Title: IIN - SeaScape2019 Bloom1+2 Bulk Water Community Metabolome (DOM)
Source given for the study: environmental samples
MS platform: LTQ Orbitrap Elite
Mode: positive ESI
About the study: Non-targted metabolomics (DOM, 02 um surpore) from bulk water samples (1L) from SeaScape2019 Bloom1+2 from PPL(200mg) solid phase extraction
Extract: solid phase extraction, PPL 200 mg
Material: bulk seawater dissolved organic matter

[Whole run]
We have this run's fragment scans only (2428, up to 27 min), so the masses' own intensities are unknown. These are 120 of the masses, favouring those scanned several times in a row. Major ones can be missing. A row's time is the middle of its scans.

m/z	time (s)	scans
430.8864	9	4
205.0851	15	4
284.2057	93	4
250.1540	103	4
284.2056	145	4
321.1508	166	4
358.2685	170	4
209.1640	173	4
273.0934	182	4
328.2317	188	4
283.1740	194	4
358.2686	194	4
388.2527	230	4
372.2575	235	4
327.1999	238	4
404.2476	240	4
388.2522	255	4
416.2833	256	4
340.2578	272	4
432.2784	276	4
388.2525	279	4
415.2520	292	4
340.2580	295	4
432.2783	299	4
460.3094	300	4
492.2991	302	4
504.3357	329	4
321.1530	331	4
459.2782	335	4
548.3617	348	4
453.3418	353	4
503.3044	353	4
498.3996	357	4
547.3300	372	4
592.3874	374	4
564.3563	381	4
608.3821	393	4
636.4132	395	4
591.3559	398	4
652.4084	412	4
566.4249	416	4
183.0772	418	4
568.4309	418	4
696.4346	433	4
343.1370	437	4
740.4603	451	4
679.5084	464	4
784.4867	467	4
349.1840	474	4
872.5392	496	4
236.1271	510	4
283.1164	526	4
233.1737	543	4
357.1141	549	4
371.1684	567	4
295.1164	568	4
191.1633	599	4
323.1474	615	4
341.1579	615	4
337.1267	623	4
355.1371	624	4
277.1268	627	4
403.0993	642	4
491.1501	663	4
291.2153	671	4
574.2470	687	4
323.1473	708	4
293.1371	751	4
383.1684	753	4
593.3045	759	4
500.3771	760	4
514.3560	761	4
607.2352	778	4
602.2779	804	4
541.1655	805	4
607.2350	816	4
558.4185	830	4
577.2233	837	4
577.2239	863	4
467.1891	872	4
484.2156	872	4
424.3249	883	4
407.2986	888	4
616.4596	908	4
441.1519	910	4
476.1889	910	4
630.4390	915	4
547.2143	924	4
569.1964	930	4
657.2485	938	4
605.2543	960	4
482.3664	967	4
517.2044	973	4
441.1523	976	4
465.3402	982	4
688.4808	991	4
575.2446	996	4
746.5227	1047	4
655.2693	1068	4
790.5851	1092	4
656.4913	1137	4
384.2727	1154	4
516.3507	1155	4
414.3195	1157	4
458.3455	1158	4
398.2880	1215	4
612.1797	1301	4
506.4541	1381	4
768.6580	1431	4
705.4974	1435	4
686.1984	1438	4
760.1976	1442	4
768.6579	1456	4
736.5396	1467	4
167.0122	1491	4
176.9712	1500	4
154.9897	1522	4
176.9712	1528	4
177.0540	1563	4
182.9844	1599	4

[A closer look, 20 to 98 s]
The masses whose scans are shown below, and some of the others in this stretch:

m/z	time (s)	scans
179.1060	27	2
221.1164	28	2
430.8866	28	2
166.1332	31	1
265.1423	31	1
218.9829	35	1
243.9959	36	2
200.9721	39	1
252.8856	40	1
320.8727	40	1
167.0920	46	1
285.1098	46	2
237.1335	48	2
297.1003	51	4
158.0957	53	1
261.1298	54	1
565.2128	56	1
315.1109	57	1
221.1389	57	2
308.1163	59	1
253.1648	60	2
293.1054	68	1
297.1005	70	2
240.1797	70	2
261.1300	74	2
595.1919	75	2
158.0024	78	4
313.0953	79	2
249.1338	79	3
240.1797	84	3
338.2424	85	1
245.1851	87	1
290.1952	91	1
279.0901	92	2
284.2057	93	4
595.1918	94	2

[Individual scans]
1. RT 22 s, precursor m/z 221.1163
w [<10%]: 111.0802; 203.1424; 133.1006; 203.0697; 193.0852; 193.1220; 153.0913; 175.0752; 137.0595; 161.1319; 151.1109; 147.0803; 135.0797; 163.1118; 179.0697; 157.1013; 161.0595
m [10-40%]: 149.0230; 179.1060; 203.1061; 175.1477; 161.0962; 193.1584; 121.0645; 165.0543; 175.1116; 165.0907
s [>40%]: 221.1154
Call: Composition C13H17O3+; not identified further.
Annotated peaks:
  221.1154 C13H17O3+ precursor
  203.1061 C13H15O2+
  193.1220 C12H17O2+
  193.0852 C11H13O3+
  179.1060 C11H15O2+
  179.0697 C10H11O3+
  175.1116 C12H15O+
  175.0752 C11H11O2+
  165.0907 C10H13O2+
  165.0543 C9H9O3+
  163.1118 C11H15O+
  161.0962 C11H13O+
  161.0595 C10H9O2+
  157.1013 C12H13+
  153.0913 C9H13O2+
  151.1109 C10H15O+
  149.0230 C8H5O3+
  147.0803 C10H11O+
  137.0595 C8H9O2+
  135.0797 C9H11O+
  133.1006 C10H13+
  121.0645 C8H9O+
  111.0802 C7H11O+

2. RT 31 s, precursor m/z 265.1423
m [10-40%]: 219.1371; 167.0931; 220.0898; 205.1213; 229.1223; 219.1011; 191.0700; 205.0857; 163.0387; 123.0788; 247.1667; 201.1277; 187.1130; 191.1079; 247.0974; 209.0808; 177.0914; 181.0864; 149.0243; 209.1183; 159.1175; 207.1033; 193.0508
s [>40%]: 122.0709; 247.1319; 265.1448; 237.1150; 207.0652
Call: Ion C15H21O4+, likely [M+H]+ of C15H20O4; structure open.

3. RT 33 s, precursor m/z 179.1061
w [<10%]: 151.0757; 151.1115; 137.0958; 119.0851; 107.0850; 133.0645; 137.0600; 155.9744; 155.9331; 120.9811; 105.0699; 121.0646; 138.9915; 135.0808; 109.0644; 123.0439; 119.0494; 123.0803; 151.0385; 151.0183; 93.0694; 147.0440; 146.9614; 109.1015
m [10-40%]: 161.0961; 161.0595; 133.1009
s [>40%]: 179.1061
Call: Composition C11H15O2+; not identified further.
Annotated peaks:
  179.1061 C11H15O2+ precursor
  161.0961 C11H13O+
  151.1115 C10H15O+
  151.0757 C9H11O2+
  137.0958 C9H13O+
  137.0600 C8H9O2+
  135.0808 C9H11O+
  133.1009 C10H13+
  133.0645 C9H9O+
  123.0803 C8H11O+
  123.0439 C7H7O2+
  121.0646 C8H9O+
  119.0851 C9H11+
  119.0494 C8H7O+
  109.1015 C8H13+
  109.0644 C7H9O+
  107.0850 C8H11+
  105.0699 C8H9+
  93.0694 C7H9+

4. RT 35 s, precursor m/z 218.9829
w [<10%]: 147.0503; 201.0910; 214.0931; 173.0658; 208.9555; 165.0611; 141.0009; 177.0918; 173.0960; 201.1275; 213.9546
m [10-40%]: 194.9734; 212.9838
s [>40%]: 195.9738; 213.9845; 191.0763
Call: Reads as inorganic or metal-containing ion.

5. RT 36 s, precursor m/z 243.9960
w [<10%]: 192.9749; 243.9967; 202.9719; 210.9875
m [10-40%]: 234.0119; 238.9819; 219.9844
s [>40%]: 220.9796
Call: Reads as inorganic or metal-containing ion.

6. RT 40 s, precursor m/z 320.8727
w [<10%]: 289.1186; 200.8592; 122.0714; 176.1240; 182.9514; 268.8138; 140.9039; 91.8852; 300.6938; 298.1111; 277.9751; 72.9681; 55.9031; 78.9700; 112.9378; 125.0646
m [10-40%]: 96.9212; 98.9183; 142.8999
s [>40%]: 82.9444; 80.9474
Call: Reads as inorganic or metal-containing ion.

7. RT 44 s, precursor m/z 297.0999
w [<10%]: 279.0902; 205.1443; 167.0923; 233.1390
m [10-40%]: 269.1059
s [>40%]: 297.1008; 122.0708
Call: Best ion formula, uncertain: C12H17N4O3S+.
Annotated peaks:
  297.1008 C12H17N4O3S+ precursor
  279.0902 C12H15N4O2S+
  269.1059 C11H17N4O2S+
  122.0708 C6H8N3+

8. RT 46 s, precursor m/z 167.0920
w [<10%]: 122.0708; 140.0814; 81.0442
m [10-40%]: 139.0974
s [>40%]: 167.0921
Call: [M+H]+ of C7H10N4O; best candidate, uncertain: 4-amino-5-formamidomethyl-2-methylpyrimidine, Cc1ncc(CNC=O)c(N)n1.
Annotated peaks:
  167.0921 C7H11N4O+ precursor
  140.0814 C6H10N3O+
  139.0974 C6H11N4+
  122.0708 C6H8N3+
  81.0442 C4H5N2+
Ranked candidates for C7H10N4O [M+H]+:
  0.65 4-amino-5-formamidomethyl-2-methylpyrimidine, Cc1ncc(CNC=O)c(N)n1
  0.35 not listed

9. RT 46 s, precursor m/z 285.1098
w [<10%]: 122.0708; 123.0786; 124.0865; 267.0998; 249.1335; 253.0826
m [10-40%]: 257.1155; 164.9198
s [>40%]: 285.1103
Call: Losses from the precursor: CO to 257.1155. Low-mass fragments fit 124.0865 C6H10N3+, 122.0708 C6H8N3+.

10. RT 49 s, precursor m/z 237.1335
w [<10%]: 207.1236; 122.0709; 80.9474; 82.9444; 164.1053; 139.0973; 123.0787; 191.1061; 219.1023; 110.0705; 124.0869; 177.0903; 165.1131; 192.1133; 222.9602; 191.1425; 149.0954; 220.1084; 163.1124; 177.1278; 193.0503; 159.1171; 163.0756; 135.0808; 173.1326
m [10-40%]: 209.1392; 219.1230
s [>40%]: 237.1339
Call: Composition C11H17N4O2+; not identified further. Class: Diazines.
Annotated peaks:
  237.1339 C11H17N4O2+ precursor
  220.1084 C11H14N3O2+
  219.1230 C11H15N4O+
  209.1392 C10H17N4O+
  207.1236 C10H15N4O+
  192.1133 C10H14N3O+
  165.1131 C8H13N4+
  164.1053 C8H12N4+•
  139.0973 C6H11N4+
  135.0808 C9H11O+
  124.0869 C6H10N3+
  123.0787 C6H9N3+•
  122.0709 C6H8N3+
  110.0705 C5H8N3+

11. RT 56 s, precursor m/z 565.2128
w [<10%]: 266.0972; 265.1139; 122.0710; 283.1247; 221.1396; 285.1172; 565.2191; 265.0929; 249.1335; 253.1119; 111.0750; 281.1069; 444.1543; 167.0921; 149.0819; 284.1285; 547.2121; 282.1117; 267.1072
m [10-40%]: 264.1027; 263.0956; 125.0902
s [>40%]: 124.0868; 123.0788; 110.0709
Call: Low-mass fragments fit 124.0868 C6H10N3+, 122.0710 C6H8N3+, 110.0709 C5H8N3+. Commonly read as 110.0709 (histidine immonium), though other structures fit.

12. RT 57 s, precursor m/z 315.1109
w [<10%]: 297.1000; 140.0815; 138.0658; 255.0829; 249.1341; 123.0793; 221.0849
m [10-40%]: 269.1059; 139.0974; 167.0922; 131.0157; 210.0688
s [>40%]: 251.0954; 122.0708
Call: Losses from the precursor: CH2O2 to 269.1059, CH2O2 + H2O to 251.0954. Tentative formulas, best first: C12H19N4O4S+ 0.89. If right, neutral C12H18N4O4S, [M+H]+. Assuming C12H19N4O4S+: peaks explained: 297.1000 C12H17N4O3S+, 269.1059 C11H17N4O2S+, 251.0954 C11H15N4OS+, 210.0688 C9H12N3OS+, 167.0922 C7H11N4O+, 140.0815 C6H10N3O+, 139.0974 C6H11N4+, 138.0658 C6H8N3O+, 131.0157 C5H7O2S+, 122.0708 C6H8N3+.

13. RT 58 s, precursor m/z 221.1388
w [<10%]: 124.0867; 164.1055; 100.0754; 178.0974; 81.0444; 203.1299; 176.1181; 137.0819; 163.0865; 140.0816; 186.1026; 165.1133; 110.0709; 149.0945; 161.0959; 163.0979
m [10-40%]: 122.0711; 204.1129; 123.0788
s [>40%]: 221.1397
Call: Composition C11H17N4O+; not identified further. Class: Diazines.
Annotated peaks:
  221.1397 C11H17N4O+ precursor
  204.1129 C11H14N3O+
  186.1026 C11H12N3+
  178.0974 C9H12N3O+
  176.1181 C10H14N3+
  165.1133 C8H13N4+
  164.1055 C8H12N4+•
  163.0865 C9H11N2O+
  140.0816 C6H10N3O+
  137.0819 C6H9N4+
  124.0867 C6H10N3+
  123.0788 C6H9N3+•
  122.0711 C6H8N3+
  110.0709 C5H8N3+
  100.0754 C5H10NO+
  81.0444 C4H5N2+

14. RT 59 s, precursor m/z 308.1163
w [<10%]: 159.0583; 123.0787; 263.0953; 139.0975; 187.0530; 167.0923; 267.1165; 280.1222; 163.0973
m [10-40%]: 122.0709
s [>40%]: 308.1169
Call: Composition C13H18N5O2S+; not identified further.
Annotated peaks:
  308.1169 C13H18N5O2S+ precursor
  280.1222 C12H18N5OS+
  263.0953 C12H15N4OS+
  187.0530 C7H11N2O2S+
  167.0923 C7H11N4O+
  159.0583 C6H11N2OS+
  139.0975 C6H11N4+
  123.0787 C6H9N3+•
  122.0709 C6H8N3+

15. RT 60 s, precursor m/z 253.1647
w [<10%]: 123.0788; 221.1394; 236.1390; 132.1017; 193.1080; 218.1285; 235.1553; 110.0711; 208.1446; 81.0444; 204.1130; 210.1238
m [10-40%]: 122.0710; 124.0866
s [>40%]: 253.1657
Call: Composition C12H21N4O2+; not identified further.
Annotated peaks:
  253.1657 C12H21N4O2+ precursor
  236.1390 C12H18N3O2+
  235.1553 C12H19N4O+
  218.1285 C12H16N3O+
  208.1446 C11H18N3O+
  204.1130 C11H14N3O+
  193.1080 C9H13N4O+
  132.1017 C6H14NO2+
  124.0866 C6H10N3+
  123.0788 C6H9N3+•
  122.0710 C6H8N3+
  110.0711 C5H8N3+
  81.0444 C4H5N2+

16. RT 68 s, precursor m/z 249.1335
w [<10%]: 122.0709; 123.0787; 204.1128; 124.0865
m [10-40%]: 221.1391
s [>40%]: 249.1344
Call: Composition C12H17N4O2+; not identified further. Class: Diazines.
Annotated peaks:
  249.1344 C12H17N4O2+ precursor
  204.1128 C11H14N3O+
  124.0865 C6H10N3+
  123.0787 C6H9N3+•
  122.0709 C6H8N3+

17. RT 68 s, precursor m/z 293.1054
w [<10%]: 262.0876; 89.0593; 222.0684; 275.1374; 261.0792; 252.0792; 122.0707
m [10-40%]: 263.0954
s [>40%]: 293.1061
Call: Formula only (level 4): C13H16N4O2S, [M+H]+.
Annotated peaks:
  293.1061 C13H17N4O2S+ precursor
  263.0954 C12H15N4OS+
  262.0876 C12H14N4OS+•
  261.0792 C12H13N4OS+
  252.0792 C11H14N3O2S+
  222.0684 C10H12N3OS+
  122.0707 C6H8N3+

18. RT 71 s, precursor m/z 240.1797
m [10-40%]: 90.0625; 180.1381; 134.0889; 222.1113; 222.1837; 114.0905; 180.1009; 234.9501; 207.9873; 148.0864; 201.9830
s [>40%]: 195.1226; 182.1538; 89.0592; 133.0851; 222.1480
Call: Best ion formula, uncertain: C10H26NO5+. This scan alone may not settle the call.

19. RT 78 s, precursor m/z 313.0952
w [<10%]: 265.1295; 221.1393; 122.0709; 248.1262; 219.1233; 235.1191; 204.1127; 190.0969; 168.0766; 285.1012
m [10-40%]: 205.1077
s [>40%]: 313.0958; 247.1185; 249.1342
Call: Tentative formulas, best first: C12H17N4O4S+ 0.69. If right, neutral C12H16N4O4S, [M+H]+. Assuming C12H17N4O4S+: assigned ions: 265.1295 C12H17N4O3+, 249.1342 C12H17N4O2+, 247.1185 C12H15N4O2+, 235.1191 C11H15N4O2+, 221.1393 C11H17N4O+, 219.1233 C11H15N4O+, 205.1077 C10H13N4O+, 204.1127 C11H14N3O+, 190.0969 C10H12N3O+, 122.0709 C6H8N3+.

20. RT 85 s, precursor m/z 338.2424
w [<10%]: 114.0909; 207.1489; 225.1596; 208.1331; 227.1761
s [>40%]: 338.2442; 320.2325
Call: Composition C18H32N3O3+; not identified further.
Annotated peaks:
  338.2442 C18H32N3O3+ precursor
  320.2325 C18H30N3O2+
  225.1596 C12H21N2O2+
  207.1489 C12H19N2O+
  114.0909 C6H12NO+

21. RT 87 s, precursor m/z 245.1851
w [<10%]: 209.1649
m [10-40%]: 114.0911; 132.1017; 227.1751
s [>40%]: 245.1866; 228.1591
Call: Likely N-(6-aminohexanoyl)-6-aminohexanoic acid, NCCCCCC(=O)NCCCCCC(=O)O (C12H24N2O3, [M+H]+). Class: Fatty Acyls.
Annotated peaks:
  245.1866 C12H25N2O3+ precursor
  228.1591 C12H22NO3+
  227.1751 C12H23N2O2+
  132.1017 C6H14NO2+ (*NCCCCCC(=O)O)
  114.0911 C6H12NO+ (*C(=O)CCCCCN)
Ranked candidates for C12H24N2O3 [M+H]+:
  0.73 N-(6-aminohexanoyl)-6-aminohexanoic acid, NCCCCCC(=O)NCCCCCC(=O)O
  0.27 not listed

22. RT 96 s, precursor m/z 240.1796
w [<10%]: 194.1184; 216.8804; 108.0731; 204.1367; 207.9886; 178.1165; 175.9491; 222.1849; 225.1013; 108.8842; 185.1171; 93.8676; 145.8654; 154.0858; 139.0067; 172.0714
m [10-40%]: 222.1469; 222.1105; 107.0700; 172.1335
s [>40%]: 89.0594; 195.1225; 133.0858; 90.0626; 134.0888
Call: Composition C10H26NO5+; not identified further. This scan alone may not settle the call.

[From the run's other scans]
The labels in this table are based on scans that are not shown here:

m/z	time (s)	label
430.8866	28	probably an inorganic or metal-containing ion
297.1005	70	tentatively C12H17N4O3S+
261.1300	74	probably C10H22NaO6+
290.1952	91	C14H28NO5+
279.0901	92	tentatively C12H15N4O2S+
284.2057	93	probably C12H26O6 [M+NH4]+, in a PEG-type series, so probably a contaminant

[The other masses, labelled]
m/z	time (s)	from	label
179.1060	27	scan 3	C11H15O2+
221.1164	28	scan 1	C13H17O3+
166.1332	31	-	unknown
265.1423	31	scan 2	probably C15H20O4 [M+H]+
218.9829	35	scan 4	probably an inorganic or metal-containing ion
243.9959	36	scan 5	probably an inorganic or metal-containing ion
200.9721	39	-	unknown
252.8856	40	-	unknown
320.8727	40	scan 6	probably an inorganic or metal-containing ion
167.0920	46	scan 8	tentatively 4-amino-5-formamidomethyl-2-methylpyrimidine, C7H10N4O [M+H]+
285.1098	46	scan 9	unknown
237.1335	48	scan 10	C11H17N4O2+
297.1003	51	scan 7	tentatively C12H17N4O3S+
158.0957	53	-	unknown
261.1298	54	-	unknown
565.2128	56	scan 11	unknown
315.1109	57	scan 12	unknown
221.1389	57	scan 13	C11H17N4O+
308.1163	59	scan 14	C13H18N5O2S+
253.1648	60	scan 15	C12H21N4O2+
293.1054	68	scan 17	probably C13H16N4O2S [M+H]+
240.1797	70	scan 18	tentatively C10H26NO5+, in a PEG-type series, so probably a contaminant
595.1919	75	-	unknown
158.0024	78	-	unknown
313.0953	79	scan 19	unknown
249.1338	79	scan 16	C12H17N4O2+
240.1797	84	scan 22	probably C10H26NO5+, in a PEG-type series, so probably a contaminant
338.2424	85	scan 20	C18H32N3O3+
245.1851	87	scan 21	likely N-(6-aminohexanoyl)-6-aminohexanoic acid, C12H24N2O3 [M+H]+, usually a lab contaminant
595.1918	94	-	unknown